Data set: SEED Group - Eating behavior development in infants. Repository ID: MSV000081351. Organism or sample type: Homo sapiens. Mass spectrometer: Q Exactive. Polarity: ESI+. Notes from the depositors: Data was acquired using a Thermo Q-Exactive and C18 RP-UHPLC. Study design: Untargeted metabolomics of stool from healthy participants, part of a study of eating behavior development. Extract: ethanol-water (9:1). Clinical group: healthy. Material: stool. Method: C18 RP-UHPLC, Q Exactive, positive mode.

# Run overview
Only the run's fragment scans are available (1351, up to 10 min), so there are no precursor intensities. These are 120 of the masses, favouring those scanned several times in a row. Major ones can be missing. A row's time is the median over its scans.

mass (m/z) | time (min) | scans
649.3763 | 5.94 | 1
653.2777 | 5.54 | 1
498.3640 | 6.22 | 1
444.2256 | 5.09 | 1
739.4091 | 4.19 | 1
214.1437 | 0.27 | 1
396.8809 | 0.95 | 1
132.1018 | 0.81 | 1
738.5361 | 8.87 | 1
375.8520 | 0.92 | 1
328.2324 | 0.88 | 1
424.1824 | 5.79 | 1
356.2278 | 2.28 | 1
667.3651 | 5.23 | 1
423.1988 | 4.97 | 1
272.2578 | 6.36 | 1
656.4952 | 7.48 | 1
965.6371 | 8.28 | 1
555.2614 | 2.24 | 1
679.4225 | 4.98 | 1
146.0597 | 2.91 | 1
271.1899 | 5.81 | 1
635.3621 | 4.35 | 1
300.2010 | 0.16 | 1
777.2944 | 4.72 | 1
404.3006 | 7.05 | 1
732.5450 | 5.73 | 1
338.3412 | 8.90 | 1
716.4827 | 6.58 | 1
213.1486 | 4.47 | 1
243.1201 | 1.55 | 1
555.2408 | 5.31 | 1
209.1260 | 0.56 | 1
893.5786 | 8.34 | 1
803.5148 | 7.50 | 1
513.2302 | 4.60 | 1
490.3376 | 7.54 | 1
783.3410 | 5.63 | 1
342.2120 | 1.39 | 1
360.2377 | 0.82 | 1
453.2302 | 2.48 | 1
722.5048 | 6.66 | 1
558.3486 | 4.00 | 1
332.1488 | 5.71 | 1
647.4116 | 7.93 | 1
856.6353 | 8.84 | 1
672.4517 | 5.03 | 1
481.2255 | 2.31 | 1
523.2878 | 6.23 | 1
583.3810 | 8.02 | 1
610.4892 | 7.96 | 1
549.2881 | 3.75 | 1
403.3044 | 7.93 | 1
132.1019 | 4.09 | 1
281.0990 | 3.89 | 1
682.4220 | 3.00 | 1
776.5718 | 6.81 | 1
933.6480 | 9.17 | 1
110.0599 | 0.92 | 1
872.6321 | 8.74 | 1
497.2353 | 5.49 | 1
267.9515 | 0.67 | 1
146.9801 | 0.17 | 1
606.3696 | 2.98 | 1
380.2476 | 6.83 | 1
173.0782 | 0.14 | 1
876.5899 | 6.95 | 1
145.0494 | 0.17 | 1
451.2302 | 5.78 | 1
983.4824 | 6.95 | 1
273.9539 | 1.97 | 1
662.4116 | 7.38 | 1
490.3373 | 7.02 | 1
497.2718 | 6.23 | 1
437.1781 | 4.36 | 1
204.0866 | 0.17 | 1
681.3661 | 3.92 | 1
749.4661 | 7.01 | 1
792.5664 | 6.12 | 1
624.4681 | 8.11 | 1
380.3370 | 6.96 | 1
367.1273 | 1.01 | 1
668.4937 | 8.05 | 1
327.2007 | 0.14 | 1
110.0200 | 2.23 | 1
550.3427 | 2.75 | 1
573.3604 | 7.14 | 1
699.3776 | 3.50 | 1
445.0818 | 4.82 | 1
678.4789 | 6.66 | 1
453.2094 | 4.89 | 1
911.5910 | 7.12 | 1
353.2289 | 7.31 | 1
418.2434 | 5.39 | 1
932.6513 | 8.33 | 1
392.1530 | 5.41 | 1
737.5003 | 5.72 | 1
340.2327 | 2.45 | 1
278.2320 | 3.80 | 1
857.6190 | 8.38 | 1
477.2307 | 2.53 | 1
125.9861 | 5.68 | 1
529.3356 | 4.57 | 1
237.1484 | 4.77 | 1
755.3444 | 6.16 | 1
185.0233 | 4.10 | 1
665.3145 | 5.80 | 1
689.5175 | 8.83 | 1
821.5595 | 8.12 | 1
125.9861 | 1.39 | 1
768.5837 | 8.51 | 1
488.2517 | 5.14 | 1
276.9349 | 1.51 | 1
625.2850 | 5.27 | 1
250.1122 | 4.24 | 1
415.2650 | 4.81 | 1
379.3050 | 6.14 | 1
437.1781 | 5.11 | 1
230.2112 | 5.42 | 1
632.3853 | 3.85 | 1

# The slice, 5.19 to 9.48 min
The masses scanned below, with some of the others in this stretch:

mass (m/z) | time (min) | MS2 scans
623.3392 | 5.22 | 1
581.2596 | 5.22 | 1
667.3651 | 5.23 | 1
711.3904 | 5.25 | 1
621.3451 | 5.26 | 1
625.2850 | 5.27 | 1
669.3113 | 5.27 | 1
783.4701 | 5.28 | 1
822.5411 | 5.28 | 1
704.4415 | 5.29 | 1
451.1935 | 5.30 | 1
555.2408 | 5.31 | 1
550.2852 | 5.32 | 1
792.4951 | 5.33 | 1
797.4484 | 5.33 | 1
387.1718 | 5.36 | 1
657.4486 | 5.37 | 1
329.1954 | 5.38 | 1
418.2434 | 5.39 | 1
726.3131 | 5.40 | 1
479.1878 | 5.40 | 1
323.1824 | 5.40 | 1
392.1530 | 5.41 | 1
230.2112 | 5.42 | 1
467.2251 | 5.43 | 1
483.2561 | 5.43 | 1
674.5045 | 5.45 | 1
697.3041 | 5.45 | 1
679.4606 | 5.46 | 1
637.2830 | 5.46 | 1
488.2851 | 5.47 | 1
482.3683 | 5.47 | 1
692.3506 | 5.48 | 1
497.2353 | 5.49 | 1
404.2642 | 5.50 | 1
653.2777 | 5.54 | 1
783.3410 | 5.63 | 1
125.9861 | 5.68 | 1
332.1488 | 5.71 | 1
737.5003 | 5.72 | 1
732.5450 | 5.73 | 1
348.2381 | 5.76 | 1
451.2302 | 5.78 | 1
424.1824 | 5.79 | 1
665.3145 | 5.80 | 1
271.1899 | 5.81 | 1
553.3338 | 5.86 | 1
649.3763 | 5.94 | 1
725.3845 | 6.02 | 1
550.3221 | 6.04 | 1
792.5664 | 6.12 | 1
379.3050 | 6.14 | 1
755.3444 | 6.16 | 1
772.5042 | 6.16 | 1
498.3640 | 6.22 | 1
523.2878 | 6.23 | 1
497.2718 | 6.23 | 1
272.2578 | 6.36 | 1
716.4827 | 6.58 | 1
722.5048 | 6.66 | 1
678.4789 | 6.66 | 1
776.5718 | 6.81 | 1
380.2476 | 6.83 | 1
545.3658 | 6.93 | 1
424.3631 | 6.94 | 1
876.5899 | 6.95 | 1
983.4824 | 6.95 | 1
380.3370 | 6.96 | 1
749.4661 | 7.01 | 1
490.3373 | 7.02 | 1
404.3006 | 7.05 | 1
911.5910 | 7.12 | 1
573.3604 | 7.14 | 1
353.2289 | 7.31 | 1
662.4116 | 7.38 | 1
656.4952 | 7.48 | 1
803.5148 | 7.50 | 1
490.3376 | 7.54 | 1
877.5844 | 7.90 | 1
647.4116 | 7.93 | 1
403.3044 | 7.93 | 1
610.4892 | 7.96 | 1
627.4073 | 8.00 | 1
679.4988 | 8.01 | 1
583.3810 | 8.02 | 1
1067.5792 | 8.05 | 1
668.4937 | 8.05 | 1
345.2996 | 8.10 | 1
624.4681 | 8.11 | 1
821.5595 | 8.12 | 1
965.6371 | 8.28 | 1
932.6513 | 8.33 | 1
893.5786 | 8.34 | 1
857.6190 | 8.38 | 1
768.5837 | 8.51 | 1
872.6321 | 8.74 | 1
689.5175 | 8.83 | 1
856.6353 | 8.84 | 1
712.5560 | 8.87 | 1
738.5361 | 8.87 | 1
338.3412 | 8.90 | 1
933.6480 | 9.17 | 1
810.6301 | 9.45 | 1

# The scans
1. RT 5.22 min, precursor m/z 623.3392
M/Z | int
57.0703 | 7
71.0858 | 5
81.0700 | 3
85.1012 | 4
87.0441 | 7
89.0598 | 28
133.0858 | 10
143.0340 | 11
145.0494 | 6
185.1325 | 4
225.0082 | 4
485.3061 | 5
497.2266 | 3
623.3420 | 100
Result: Low-mass fragments fit 89.0598 C4H9O2+, 87.0441 C4H7O2+, 85.1012 C6H13+, 81.0700 C6H9+, 71.0858 C5H11+, 57.0703 C4H9+. Often a marker: 89.0598 (polyethylene glycol unit); isomers are possible. No confident formula. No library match.

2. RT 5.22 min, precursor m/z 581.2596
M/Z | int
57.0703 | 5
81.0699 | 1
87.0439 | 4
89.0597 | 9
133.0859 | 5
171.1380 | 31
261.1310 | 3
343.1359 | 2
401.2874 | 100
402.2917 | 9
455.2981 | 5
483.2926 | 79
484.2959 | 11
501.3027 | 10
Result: Tentative composition C24H46NaO12S+.
Peak assignments:
- 57.0703 C4H9+
- 89.0597 C4H9O2+
- 171.1380 C10H19O2+
- 401.2874 C20H42NaO6+ loss of C4H4O6S
- 455.2981 C23H44NaO7+ loss of CH2O5S
- 483.2926 C24H44NaO8+ loss of H2O4S
- 501.3027 C24H46NaO9+ loss of SO3

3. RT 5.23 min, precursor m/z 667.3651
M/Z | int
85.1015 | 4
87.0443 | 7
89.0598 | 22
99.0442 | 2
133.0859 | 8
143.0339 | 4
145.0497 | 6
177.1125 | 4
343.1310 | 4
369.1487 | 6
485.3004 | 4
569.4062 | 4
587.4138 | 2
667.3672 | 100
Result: Low-mass fragments fit 99.0442 C5H7O2+, 89.0598 C4H9O2+, 87.0443 C4H7O2+, 85.1015 C6H13+. Often a marker: 89.0598 (polyethylene glycol unit); isomers are possible. No confident formula. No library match.

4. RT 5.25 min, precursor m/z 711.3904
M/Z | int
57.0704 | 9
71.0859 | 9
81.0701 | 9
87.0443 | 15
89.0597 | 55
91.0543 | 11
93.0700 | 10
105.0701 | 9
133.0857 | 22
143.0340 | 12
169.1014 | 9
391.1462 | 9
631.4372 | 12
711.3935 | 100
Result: Low-mass fragments fit 169.1014 C13H13+, 105.0701 C8H9+, 93.0700 C7H9+, 91.0543 C7H7+, 89.0597 C4H9O2+, 87.0443 C4H7O2+, 81.0701 C6H9+, 71.0859 C5H11+, 57.0704 C4H9+. Often a marker: 91.0543 (benzyl or tropylium), 89.0597 (polyethylene glycol unit); isomers are possible. Tentative formulas, best first: C32H59N2O15+, score 0.24. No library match.

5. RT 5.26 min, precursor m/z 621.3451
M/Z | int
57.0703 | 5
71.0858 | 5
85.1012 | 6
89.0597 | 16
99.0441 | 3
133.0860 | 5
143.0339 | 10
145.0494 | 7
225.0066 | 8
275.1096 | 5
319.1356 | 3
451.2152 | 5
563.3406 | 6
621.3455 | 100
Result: Tentative composition C28H54NaO13+.
Peak assignments:
- 57.0703 C4H9+
- 71.0858 C5H11+
- 85.1012 C6H13+
- 89.0597 C4H9O2+
- 99.0441 C5H7O2+
- 143.0339 C6H7O4+
- 145.0494 C6H9O4+
- 275.1096 C10H20NaO7+
- 319.1356 C12H24NaO8+
- 621.3455 C28H54NaO13+ precursor
Ranked candidates for C28H54O13 [M+Na]+:
- 0.38 CCCCCCCC(=O)OCCOCCOCCOCCOCCOCCOCCOCCOCCOCC(=O)O
- 0.09 CCCCC(CC)C(=O)OCCOCCOCCOCCOCCOCCOCCOCCOCCOCC(=O)O
- 0.53 not listed

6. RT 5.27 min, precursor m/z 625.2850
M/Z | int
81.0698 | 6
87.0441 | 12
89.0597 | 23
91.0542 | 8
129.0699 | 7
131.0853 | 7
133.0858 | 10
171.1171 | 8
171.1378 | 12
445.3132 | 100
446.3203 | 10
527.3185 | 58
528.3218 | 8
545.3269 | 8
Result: C26H50NaO13S+; most likely C26H50O13S as [M+Na]+. No structure assigned. This ion alone may not settle the call.
Peak assignments:
- 81.0698 C6H9+
- 87.0441 C4H7O2+
- 89.0597 C4H9O2+
- 91.0542 C7H7+
- 129.0699 C10H9+
- 131.0853 C10H11+
- 171.1171 C13H15+
- 171.1378 C10H19O2+
- 445.3132 C22H46NaO7+ loss of C4H4O6S
- 527.3185 C26H48NaO9+ loss of H2O4S
- 545.3269 C26H50NaO10+ loss of SO3

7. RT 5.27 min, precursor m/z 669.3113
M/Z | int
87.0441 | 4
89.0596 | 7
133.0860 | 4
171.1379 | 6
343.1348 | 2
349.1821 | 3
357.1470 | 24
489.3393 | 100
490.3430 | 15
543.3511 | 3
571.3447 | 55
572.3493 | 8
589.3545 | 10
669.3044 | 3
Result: Tentative composition C28H54NaO14S+.
Peak assignments:
- 89.0596 C4H9O2+
- 171.1379 C10H19O2+
- 489.3393 C24H50NaO8+ loss of C4H4O6S
- 571.3447 C28H52NaO10+ loss of H2O4S
- 589.3545 C28H54NaO11+ loss of SO3

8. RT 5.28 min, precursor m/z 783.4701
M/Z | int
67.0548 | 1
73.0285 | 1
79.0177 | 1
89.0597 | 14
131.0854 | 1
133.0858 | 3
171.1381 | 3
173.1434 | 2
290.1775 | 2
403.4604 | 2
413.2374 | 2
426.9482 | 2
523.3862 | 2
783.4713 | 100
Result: Tentatively CCCCCCCC(=O)OCCOCCOCCOCCOCCOCCOCCOCCOCCOCCOCCOCCOCCOCCO (C36H72O16, [M+Na]+). Likely class: Fatty Acyls. This ion alone may not settle the call.
Peak assignments:
- 67.0548 C5H7+
- 73.0285 C3H5O2+
- 79.0177 C5H3O+
- 89.0597 C4H9O2+
- 131.0854 C10H11+
- 171.1381 C10H19O2+
- 413.2374 C18H37O10+
- 523.3862 C27H55O9+
- 783.4713 C36H72NaO16+ precursor

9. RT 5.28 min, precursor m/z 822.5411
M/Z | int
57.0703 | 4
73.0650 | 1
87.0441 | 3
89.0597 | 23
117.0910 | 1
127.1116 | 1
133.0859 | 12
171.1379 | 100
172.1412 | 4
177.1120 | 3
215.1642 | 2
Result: [M+NH4]+ of C38H76O17, probably CCCCCCCC(=O)OCCOCCOCCOCCOCCOCCOCCOCCOCCOCCOCCOCCOCCOCCOCCO. Likely class: Fatty Acyls.
Peak assignments:
- 57.0703 C4H9+ from *CCCC
- 89.0597 C4H9O2+ from *CCOCCO
- 171.1379 C10H19O2+ from *CCOC(=O)CCCCCCC
Ranked candidates for C38H76O17 [M+NH4]+:
- 0.73 CCCCCCCC(=O)OCCOCCOCCOCCOCCOCCOCCOCCOCCOCCOCCOCCOCCOCCOCCO
- 0.04 CCCCC(CC)C(=O)OCCOCCOCCOCCOCCOCCOCCOCCOCCOCCOCCOCCOCCOCCOCCO
- 0.23 not listed

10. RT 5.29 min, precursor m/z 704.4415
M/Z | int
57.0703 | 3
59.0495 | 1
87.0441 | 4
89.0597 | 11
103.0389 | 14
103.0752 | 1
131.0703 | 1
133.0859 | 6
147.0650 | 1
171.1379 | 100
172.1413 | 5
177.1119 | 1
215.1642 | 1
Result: Tentatively CCCCCCCC(=O)OCCOCCOCCOCCOCCOCCOCCOCCOCCOCCOCCOCC(=O)O (C32H62O15, [M+NH4]+). Likely class: Carboxylic acids and derivatives.
Peak assignments:
- 87.0441 C4H7O2+
- 89.0597 C4H9O2+
- 103.0389 C4H7O3+
- 171.1379 C10H19O2+
Ranked candidates for C32H62O15 [M+NH4]+:
- 0.54 CCCCCCCC(=O)OCCOCCOCCOCCOCCOCCOCCOCCOCCOCCOCCOCC(=O)O
- 0.03 CCCCCCCC(=O)OCCOC(=O)COCCOCCOCCOCCOCCOCCOCCOCCOCCOCCO (in silico)
- 0.43 not listed

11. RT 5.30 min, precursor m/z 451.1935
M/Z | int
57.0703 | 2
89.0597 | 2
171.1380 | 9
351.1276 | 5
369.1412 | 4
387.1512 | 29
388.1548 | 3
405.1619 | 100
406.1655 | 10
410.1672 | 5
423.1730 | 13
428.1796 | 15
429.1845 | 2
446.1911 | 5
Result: Tentative composition C21H32NaO9+. This ion alone may not settle the call. Much of the strong signal is not assigned to this ion.

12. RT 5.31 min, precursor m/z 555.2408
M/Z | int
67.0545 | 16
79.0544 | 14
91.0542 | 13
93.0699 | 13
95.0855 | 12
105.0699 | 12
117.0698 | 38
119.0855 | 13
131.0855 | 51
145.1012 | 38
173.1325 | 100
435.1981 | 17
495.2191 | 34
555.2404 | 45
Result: C25H40NaO12+; most likely C25H40O12 as [M+Na]+. No structure assigned. This ion alone may not settle the call.
Peak assignments:
- 67.0545 C5H7+
- 79.0544 C6H7+
- 91.0542 C7H7+
- 93.0699 C7H9+
- 95.0855 C7H11+
- 105.0699 C8H9+
- 117.0698 C9H9+
- 119.0855 C9H11+
- 131.0855 C10H11+
- 145.1012 C11H13+
- 173.1325 C13H17+
- 435.1981 C21H32NaO8+ loss of C4H8O4
- 495.2191 C23H36NaO10+ loss of C2H4O2
- 555.2404 C25H40NaO12+ precursor

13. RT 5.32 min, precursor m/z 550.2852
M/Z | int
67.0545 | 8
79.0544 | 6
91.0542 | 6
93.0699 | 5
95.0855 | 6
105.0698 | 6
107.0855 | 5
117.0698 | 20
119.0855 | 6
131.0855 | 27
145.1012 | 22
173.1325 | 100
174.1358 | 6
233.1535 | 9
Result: Comes out with scan 12, and the two masses fit one molecule, C25H40O12, as [M+Na]+ there and [M+NH4]+ here. So this ion is probably C25H44NO12+.
Peak assignments:
- 67.0545 C5H7+
- 79.0544 C6H7+
- 91.0542 C7H7+
- 93.0699 C7H9+
- 95.0855 C7H11+
- 105.0698 C8H9+
- 107.0855 C8H11+
- 117.0698 C9H9+
- 119.0855 C9H11+
- 131.0855 C10H11+
- 145.1012 C11H13+
- 173.1325 C13H17+
- 233.1535 C15H21O2+

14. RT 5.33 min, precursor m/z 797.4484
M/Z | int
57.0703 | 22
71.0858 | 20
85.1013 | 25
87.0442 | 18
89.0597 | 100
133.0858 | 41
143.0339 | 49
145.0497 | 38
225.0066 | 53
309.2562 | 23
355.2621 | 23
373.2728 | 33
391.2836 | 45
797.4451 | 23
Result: C36H70NaO17+; most likely C36H70O17 as [M+Na]+. No structure assigned. Likely class: Carboxylic acids and derivatives. This ion alone may not settle the call.
Peak assignments:
- 57.0703 C4H9+
- 71.0858 C5H11+
- 85.1013 C6H13+
- 87.0442 C4H7O2+
- 89.0597 C4H9O2+
- 143.0339 C6H7O4+
- 145.0497 C6H9O4+
- 797.4451 C36H70NaO17+ precursor

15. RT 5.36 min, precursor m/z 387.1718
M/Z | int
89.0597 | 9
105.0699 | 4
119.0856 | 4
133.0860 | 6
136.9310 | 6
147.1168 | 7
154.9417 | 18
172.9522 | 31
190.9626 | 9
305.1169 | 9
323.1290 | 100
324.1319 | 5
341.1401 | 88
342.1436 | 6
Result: Low-mass fragments fit 147.1168 C11H15+, 89.0597 C4H9O2+. No confident formula. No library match.

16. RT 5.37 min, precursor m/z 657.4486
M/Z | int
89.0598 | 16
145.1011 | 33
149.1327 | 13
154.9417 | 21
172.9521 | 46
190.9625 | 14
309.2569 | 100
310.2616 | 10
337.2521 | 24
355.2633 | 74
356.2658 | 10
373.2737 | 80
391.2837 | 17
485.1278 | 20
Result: Low-mass fragments fit 149.1327 C11H17+, 145.1011 C11H13+, 89.0598 C4H9O2+. Often a marker: 89.0598 (polyethylene glycol unit); isomers are possible. No confident formula. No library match.

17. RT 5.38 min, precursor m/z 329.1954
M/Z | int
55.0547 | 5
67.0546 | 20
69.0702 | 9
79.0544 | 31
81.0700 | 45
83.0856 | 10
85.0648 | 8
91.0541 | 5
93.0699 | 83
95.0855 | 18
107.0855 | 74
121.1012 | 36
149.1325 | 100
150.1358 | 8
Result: C17H29O6+; most likely C17H28O6 as [M+H]+. No structure assigned. Likely class: Carboxylic acids and derivatives.
Peak assignments:
- 55.0547 C4H7+
- 67.0546 C5H7+
- 69.0702 C5H9+
- 79.0544 C6H7+
- 81.0700 C6H9+
- 83.0856 C6H11+
- 85.0648 C5H9O+
- 91.0541 C7H7+
- 93.0699 C7H9+
- 95.0855 C7H11+
- 107.0855 C8H11+
- 121.1012 C9H13+
- 149.1325 C11H17+ loss of C6H12O6

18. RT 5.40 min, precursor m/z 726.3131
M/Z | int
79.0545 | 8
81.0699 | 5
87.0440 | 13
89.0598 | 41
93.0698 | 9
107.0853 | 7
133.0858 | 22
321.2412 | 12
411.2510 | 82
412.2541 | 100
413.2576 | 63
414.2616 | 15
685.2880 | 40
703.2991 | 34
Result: Low-mass fragments fit 107.0853 C8H11+, 93.0698 C7H9+, 89.0598 C4H9O2+, 87.0440 C4H7O2+, 79.0545 C6H7+. Often a marker: 89.0598 (polyethylene glycol unit); isomers are possible. Tentative formulas, best first: C38H48NO13+, score 0.11. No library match.

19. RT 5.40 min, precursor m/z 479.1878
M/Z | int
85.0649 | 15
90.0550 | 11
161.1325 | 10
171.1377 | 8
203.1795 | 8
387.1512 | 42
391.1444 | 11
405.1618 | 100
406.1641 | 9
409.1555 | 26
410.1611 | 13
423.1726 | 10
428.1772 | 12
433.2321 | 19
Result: Low-mass fragments fit 161.1325 C12H17+, 90.0550 C3H8NO2+, 85.0649 C5H9O+. No confident formula. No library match.

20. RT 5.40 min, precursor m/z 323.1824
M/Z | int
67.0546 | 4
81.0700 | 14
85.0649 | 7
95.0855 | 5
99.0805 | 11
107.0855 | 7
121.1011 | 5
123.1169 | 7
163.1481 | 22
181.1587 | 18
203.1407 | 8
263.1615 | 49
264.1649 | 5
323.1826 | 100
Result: C16H28NaO5+; most likely C16H28O5 as [M+Na]+. No structure assigned.
Peak assignments:
- 67.0546 C5H7+
- 81.0700 C6H9+
- 85.0649 C5H9O+
- 95.0855 C7H11+
- 99.0805 C6H11O+
- 107.0855 C8H11+
- 121.1011 C9H13+
- 123.1169 C9H15+
- 163.1481 C12H19+ loss of C4H9NaO5
- 181.1587 C12H21O+ loss of C4H7NaO4
- 203.1407 C12H20NaO+ loss of C4H8O4
- 263.1615 C14H24NaO3+ loss of C2H4O2
- 323.1826 C16H28NaO5+ precursor

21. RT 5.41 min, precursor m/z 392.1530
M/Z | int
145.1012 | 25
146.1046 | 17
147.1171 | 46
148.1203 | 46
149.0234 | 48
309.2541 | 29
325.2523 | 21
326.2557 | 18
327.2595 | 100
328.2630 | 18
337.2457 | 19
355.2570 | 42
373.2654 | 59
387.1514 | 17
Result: Low-mass fragments fit 147.1171 C11H15+, 145.1012 C11H13+. No confident formula. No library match.

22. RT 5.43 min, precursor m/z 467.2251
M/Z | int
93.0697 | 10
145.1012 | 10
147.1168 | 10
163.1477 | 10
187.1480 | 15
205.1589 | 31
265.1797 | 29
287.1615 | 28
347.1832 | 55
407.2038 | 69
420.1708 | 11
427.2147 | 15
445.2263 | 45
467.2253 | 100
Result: C22H36NaO9+; most likely C22H36O9 as [M+Na]+. No structure assigned.
Peak assignments:
- 93.0697 C7H9+
- 145.1012 C11H13+
- 147.1168 C11H15+
- 163.1477 C12H19+
- 187.1480 C14H19+
- 205.1589 C14H21O+
- 265.1797 C16H25O3+
- 287.1615 C16H24NaO3+ loss of C6H12O6
- 347.1832 C18H28NaO5+ loss of C4H8O4
- 407.2038 C20H32NaO7+ loss of C2H4O2
- 467.2253 C22H36NaO9+ precursor

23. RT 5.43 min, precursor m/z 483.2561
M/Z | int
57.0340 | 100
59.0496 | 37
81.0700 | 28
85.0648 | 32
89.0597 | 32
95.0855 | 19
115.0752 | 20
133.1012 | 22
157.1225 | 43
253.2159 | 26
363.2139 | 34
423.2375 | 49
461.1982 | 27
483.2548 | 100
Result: Low-mass fragments fit 157.1225 C9H17O2+, 115.0752 C6H11O2+, 95.0855 C7H11+, 89.0597 C4H9O2+, 85.0648 C5H9O+, 81.0700 C6H9+, 59.0496 C3H7O+, 57.0340 C3H5O+. Often a marker: 89.0597 (polyethylene glycol unit); isomers are possible. Tentative formulas, best first: C23H40NaO9+, score 0.20; C25H39O9+, score 0.09. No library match.

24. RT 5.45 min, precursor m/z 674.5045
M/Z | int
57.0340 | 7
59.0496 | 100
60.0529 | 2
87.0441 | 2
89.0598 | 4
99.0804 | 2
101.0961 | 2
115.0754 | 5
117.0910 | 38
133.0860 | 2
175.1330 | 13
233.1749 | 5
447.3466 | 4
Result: [M+NH4]+ of C33H68O12: PPG (11), CC(O)COC(C)COC(C)COC(C)COC(C)COC(C)COC(C)COC(C)COC(C)COC(C)COC(C)CO. Likely class: Organooxygen compounds.
Peak assignments:
- 57.0340 C3H5O+
- 59.0496 C3H7O+
- 115.0754 C6H11O2+
- 117.0910 C6H13O2+
- 175.1330 C9H19O3+
- 233.1749 C12H25O4+
Ranked candidates for C33H68O12 [M+NH4]+:
- 0.94 PPG (11), CC(O)COC(C)COC(C)COC(C)COC(C)COC(C)COC(C)COC(C)COC(C)COC(C)COC(C)CO
- 0.06 not listed

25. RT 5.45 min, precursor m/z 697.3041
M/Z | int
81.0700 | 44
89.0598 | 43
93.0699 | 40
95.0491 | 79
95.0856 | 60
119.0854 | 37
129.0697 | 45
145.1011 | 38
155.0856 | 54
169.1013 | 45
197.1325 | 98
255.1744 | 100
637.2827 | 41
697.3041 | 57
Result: Losses from the precursor: C2H4O2 to 637.2827. Low-mass fragments fit 169.1013 C13H13+, 155.0856 C12H11+, 145.1011 C11H13+, 129.0697 C10H9+, 119.0854 C9H11+, 95.0856 C7H11+, 95.0491 C6H7O+, 93.0699 C7H9+, 89.0598 C4H9O2+, 81.0700 C6H9+. Often a marker: 89.0598 (polyethylene glycol unit); isomers are possible. Tentative formulas, best first: C34H49O15+, score 0.46; C27H54O18P+, score 0.27; C29H49N2O17+, score 0.13. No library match.

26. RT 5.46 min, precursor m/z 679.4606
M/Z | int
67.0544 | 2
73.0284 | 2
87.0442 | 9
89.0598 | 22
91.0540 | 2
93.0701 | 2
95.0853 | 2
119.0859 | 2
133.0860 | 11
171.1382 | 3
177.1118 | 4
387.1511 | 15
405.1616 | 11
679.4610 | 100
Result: Elutes with scan 24, and the two masses fit one molecule, C33H68O12, as [M+NH4]+ there and [M+Na]+ here. [M+Na]+ of C33H68O12, probably PPG (11), CC(O)COC(C)COC(C)COC(C)COC(C)COC(C)COC(C)COC(C)COC(C)COC(C)COC(C)CO. This ion alone may not settle the call.
Peak assignments:
- 67.0544 C5H7+
- 73.0284 C3H5O2+
- 87.0442 C4H7O2+
- 89.0598 C4H9O2+ from *COC(C)CO
- 91.0540 C7H7+
- 93.0701 C7H9+
- 95.0853 C7H11+
- 119.0859 C9H11+
- 171.1382 C10H19O2+
- 177.1118 C8H17O4+
- 679.4610 C33H68NaO12+ precursor

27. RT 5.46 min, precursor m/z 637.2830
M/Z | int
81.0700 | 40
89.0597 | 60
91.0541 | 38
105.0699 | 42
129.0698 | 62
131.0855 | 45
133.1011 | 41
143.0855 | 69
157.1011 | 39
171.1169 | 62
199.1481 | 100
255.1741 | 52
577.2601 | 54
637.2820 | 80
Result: Tentative composition C30H46NaO13+.
Peak assignments:
- 81.0700 C6H9+
- 89.0597 C4H9O2+
- 91.0541 C7H7+
- 105.0699 C8H9+
- 129.0698 C10H9+
- 131.0855 C10H11+
- 143.0855 C11H11+
- 157.1011 C12H13+
- 171.1169 C13H15+
- 199.1481 C15H19+
- 255.1741 C18H23O+
- 577.2601 C28H42NaO11+ loss of C2H4O2
- 637.2820 C30H46NaO13+ precursor

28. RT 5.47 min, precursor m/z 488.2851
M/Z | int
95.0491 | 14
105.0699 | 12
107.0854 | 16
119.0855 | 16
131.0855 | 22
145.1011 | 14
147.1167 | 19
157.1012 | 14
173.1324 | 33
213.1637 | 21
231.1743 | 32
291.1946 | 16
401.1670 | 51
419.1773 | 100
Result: C24H42NO9+; most likely C24H38O9 as [M+NH4]+. No structure assigned.
Peak assignments:
- 95.0491 C6H7O+
- 105.0699 C8H9+
- 107.0854 C8H11+
- 119.0855 C9H11+
- 131.0855 C10H11+
- 145.1011 C11H13+
- 147.1167 C11H15+
- 157.1012 C12H13+
- 173.1324 C13H17+
- 213.1637 C16H21+
- 231.1743 C16H23O+
- 291.1946 C18H27O3+ loss of C6H15NO6

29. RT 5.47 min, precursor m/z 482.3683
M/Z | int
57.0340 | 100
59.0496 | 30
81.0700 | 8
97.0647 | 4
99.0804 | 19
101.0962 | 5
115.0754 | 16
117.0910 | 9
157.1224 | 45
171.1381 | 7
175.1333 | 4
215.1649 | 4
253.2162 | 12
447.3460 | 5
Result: C24H52NO8+; most likely C24H48O8 as [M+NH4]+. No structure assigned.
Peak assignments:
- 57.0340 C3H5O+
- 59.0496 C3H7O+
- 81.0700 C6H9+
- 97.0647 C6H9O+
- 99.0804 C6H11O+
- 101.0962 C6H13O+
- 115.0754 C6H11O2+
- 117.0910 C6H13O2+
- 157.1224 C9H17O2+
- 171.1381 C10H19O2+
- 253.2162 C16H29O2+
Ranked candidates for C24H48O8 [M+NH4]+:
- 0.10 C=CCOCC(C)OCC(C)OCC(C)OCC(C)OCC(C)OCC(C)OCC(C)O (in silico)
- 0.08 1,5,9,13,17,21,25,29-octaoxacyclodotriacontane, C1COCCCOCCCOCCCOCCCOCCCOCCCOCCCOC1
- 0.82 not listed

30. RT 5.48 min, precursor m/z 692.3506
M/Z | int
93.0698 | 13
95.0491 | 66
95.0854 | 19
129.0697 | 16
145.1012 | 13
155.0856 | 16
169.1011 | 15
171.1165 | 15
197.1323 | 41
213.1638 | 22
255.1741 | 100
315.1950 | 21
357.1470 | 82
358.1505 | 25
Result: Low-mass fragments fit 171.1165 C13H15+, 169.1011 C13H13+, 155.0856 C12H11+, 145.1012 C11H13+, 129.0697 C10H9+, 95.0854 C7H11+, 95.0491 C6H7O+, 93.0698 C7H9+. Tentative formulas, best first: C32H54NO15+, score 0.14. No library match.

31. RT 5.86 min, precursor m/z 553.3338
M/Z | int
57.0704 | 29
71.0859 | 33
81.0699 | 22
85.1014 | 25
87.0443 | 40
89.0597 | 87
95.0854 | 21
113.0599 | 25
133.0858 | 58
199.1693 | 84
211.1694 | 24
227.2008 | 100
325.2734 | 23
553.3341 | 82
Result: Low-mass fragments fit 113.0599 C6H9O2+, 95.0854 C7H11+, 89.0597 C4H9O2+, 87.0443 C4H7O2+, 85.1014 C6H13+, 81.0699 C6H9+, 71.0859 C5H11+, 57.0704 C4H9+. Often a marker: 89.0597 (polyethylene glycol unit); isomers are possible. Tentative formulas, best first: C28H50NaO9+, score 0.14; C30H49O9+, score 0.13; C25H49N2O11+, score 0.11. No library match.

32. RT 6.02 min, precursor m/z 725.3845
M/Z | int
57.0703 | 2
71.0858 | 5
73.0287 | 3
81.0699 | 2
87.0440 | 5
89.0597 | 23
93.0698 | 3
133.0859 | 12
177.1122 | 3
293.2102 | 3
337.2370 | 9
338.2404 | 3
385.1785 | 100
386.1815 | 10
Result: Low-mass fragments fit 89.0597 C4H9O2+. Often a marker: 89.0597 (polyethylene glycol unit); isomers are possible. Tentative formulas, best first: C36H57N2O13+, score 0.21. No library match.

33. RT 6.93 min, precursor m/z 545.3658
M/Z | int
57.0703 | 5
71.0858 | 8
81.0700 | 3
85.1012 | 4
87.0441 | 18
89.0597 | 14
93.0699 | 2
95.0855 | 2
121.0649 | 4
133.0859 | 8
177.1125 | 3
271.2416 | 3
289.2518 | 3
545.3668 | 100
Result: Low-mass fragments fit 121.0649 C8H9O+, 95.0855 C7H11+, 93.0699 C7H9+, 89.0597 C4H9O2+, 87.0441 C4H7O2+, 85.1012 C6H13+, 81.0700 C6H9+, 71.0858 C5H11+, 57.0703 C4H9+. Often a marker: 89.0597 (polyethylene glycol unit); isomers are possible. Tentative formulas, best first: C29H53O9+, score 0.12. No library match.

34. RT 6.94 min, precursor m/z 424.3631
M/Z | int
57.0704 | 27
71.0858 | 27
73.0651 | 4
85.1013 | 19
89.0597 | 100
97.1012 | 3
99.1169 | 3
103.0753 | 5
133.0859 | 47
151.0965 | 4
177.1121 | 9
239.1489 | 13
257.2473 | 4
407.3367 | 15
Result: [M+NH4]+ of C22H46O6; a weak lead is Laureth-5, CCCCCCCCCCCCOCCOCCOCCOCCOCCO or something close to it. Likely class: Organooxygen compounds.
Peak assignments:
- 57.0704 C4H9+
- 71.0858 C5H11+
- 73.0651 C4H9O+
- 85.1013 C6H13+
- 103.0753 C5H11O2+
- 239.1489 C10H23O6+ loss of C12H27N
- 407.3367 C22H47O6+ loss of NH3

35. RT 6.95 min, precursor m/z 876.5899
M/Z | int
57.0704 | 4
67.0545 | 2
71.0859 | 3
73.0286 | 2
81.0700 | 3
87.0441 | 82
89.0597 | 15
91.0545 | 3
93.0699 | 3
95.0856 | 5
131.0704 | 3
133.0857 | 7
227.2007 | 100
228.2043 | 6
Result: Low-mass fragments fit 89.0597 C4H9O2+, 87.0441 C4H7O2+. No confident formula. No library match.

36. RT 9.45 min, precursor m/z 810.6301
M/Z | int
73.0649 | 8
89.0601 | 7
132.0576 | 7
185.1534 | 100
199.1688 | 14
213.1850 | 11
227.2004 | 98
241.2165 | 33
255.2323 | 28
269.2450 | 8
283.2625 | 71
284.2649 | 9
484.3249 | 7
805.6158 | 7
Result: Low-mass fragments fit 89.0601 C4H9O2+, 73.0649 C4H9O+. No confident formula. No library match.

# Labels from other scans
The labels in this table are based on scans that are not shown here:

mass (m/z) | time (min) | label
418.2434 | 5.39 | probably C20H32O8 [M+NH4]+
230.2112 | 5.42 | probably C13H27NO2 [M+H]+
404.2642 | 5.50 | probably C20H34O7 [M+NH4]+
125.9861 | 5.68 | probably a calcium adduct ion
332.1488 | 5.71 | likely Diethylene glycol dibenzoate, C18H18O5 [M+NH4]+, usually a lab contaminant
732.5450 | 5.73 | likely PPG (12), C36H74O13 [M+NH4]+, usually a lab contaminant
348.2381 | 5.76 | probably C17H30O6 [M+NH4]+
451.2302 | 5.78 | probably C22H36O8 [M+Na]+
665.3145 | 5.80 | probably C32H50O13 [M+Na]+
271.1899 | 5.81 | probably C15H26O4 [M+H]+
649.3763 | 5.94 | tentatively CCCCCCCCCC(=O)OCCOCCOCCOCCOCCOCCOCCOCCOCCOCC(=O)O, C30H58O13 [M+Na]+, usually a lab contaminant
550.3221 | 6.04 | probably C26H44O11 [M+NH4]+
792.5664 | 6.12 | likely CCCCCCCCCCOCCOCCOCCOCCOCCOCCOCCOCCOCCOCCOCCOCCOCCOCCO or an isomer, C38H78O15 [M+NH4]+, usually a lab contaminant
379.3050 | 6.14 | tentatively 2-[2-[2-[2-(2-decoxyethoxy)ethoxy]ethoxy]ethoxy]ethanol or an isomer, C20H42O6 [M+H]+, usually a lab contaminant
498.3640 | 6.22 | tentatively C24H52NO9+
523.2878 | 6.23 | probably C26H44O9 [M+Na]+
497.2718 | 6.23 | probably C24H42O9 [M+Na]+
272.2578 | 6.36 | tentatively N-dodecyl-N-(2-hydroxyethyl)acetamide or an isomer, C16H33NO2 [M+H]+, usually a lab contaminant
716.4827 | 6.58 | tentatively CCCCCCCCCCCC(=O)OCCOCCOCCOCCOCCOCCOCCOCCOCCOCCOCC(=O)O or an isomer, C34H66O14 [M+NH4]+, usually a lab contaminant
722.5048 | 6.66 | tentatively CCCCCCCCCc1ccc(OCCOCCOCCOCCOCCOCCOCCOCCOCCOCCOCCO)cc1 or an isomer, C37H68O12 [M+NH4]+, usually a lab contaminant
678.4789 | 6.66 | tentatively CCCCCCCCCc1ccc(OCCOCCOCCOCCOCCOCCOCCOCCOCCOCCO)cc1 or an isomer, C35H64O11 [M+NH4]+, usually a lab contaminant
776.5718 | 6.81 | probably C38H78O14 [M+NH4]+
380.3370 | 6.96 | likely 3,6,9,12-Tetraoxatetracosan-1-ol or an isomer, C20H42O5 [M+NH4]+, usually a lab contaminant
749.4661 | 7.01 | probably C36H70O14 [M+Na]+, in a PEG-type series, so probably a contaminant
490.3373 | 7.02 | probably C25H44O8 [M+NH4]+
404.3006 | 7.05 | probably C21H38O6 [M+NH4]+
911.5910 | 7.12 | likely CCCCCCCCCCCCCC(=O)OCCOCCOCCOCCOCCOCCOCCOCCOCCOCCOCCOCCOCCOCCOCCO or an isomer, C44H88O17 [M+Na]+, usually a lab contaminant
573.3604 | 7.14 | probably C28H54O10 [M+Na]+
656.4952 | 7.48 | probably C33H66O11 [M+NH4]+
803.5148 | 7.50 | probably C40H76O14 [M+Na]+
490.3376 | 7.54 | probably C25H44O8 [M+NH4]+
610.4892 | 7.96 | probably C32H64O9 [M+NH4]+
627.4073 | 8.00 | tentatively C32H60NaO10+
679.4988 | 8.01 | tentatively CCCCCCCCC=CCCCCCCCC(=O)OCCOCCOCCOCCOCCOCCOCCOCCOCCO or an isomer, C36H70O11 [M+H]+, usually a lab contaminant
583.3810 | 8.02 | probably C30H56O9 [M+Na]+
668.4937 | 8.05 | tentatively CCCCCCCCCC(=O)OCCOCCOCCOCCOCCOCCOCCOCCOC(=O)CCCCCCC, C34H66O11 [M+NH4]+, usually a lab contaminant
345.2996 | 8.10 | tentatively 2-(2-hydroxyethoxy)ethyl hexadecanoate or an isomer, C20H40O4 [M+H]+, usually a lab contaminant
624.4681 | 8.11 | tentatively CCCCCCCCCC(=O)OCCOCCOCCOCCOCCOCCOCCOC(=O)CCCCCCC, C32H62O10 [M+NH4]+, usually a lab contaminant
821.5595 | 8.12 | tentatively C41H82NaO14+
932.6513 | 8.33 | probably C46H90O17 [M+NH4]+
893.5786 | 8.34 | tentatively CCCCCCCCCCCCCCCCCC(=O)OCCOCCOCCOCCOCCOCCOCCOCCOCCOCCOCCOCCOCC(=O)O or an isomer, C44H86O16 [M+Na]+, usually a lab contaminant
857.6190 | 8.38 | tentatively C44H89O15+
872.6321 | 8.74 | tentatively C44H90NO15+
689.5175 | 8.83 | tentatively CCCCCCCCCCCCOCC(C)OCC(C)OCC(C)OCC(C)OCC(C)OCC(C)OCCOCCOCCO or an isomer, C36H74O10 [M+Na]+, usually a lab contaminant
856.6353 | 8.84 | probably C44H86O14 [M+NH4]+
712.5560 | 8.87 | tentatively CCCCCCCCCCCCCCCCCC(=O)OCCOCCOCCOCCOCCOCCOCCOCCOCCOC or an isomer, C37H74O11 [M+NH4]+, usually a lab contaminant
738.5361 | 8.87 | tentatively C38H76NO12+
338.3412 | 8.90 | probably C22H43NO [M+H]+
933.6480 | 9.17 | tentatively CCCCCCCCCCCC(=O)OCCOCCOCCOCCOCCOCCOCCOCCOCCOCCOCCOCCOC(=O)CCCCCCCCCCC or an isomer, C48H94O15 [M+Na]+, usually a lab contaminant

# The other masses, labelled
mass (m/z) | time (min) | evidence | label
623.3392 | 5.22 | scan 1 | unlabelled
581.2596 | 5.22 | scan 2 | tentatively C24H46NaO12S+
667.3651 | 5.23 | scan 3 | unlabelled
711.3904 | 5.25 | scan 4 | unlabelled
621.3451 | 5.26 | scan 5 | tentatively C28H54NaO13+
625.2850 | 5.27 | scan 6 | probably C26H50O13S [M+Na]+
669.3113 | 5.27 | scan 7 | tentatively C28H54NaO14S+
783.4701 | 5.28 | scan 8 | tentatively CCCCCCCC(=O)OCCOCCOCCOCCOCCOCCOCCOCCOCCOCCOCCOCCOCCOCCO, C36H72O16 [M+Na]+, usually a lab contaminant
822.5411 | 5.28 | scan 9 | likely CCCCCCCC(=O)OCCOCCOCCOCCOCCOCCOCCOCCOCCOCCOCCOCCOCCOCCOCCO, C38H76O17 [M+NH4]+, usually a lab contaminant
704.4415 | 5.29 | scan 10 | tentatively CCCCCCCC(=O)OCCOCCOCCOCCOCCOCCOCCOCCOCCOCCOCCOCC(=O)O, C32H62O15 [M+NH4]+, usually a lab contaminant
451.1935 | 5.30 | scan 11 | tentatively C21H32NaO9+ (the spectrum may be mixed)
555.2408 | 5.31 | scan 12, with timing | probably [M+Na]+ of the molecule that gives 550.2852 (C25H40O12)
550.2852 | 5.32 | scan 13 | probably C25H40O12 [M+NH4]+
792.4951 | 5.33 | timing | probably [M+NH4]+ of the molecule that gives 797.4484 (C36H70O17)
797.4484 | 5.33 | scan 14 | probably C36H70O17 [M+Na]+
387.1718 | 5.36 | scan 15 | unlabelled
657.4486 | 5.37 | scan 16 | unlabelled
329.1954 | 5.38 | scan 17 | probably C17H28O6 [M+H]+
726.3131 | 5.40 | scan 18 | unlabelled
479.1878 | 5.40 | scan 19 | unlabelled
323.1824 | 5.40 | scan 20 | probably C16H28O5 [M+Na]+
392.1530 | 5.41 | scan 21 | unlabelled
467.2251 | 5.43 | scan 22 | probably C22H36O9 [M+Na]+
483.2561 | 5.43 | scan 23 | unlabelled
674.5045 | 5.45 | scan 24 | PPG (11), C33H68O12 [M+NH4]+, usually a lab contaminant
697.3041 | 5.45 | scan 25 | unlabelled
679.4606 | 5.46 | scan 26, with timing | probably [M+Na]+ of the molecule that gives 674.5045 (PPG (11)), usually a lab contaminant
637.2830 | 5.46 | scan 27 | tentatively C30H46NaO13+
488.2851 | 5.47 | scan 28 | probably C24H38O9 [M+NH4]+
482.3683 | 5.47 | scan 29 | probably C24H48O8 [M+NH4]+
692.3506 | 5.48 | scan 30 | unlabelled
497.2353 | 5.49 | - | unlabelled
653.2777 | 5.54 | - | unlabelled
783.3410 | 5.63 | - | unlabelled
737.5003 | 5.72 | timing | probably [M+Na]+ of the molecule that gives 732.5450 (likely PPG (12)), usually a lab contaminant
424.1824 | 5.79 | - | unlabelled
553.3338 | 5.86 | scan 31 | unlabelled
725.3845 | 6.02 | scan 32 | unlabelled
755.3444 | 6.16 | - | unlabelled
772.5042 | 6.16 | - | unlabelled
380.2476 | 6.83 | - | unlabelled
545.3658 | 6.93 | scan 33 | unlabelled
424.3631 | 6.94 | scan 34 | tentatively Laureth-5 or an isomer, C22H46O6 [M+NH4]+, usually a lab contaminant
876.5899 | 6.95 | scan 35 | unlabelled
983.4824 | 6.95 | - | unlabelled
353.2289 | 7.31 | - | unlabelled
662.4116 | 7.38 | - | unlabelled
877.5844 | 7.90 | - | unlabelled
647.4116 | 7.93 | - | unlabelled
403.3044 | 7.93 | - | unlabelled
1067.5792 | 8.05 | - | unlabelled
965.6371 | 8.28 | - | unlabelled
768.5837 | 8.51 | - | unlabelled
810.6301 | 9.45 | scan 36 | unlabelled

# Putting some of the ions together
- At 5.32 min, 2 masses probably come from one molecule, C25H40O12: 550.2852 [M+NH4]+ and 555.2408 [M+Na]+.
- At 5.33 min, 2 masses probably come from one molecule, C36H70O17: 797.4484 [M+Na]+ and 792.4951 [M+NH4]+.
- At 5.45 min, 2 masses probably come from one molecule, PPG (11) (C33H68O12), usually a lab contaminant: 674.5045 [M+NH4]+ and 679.4606 [M+Na]+.
- At 5.73 min, 2 masses probably come from one molecule, likely PPG (12) (C36H74O13), usually a lab contaminant: 732.5450 [M+NH4]+ and 737.5003 [M+Na]+.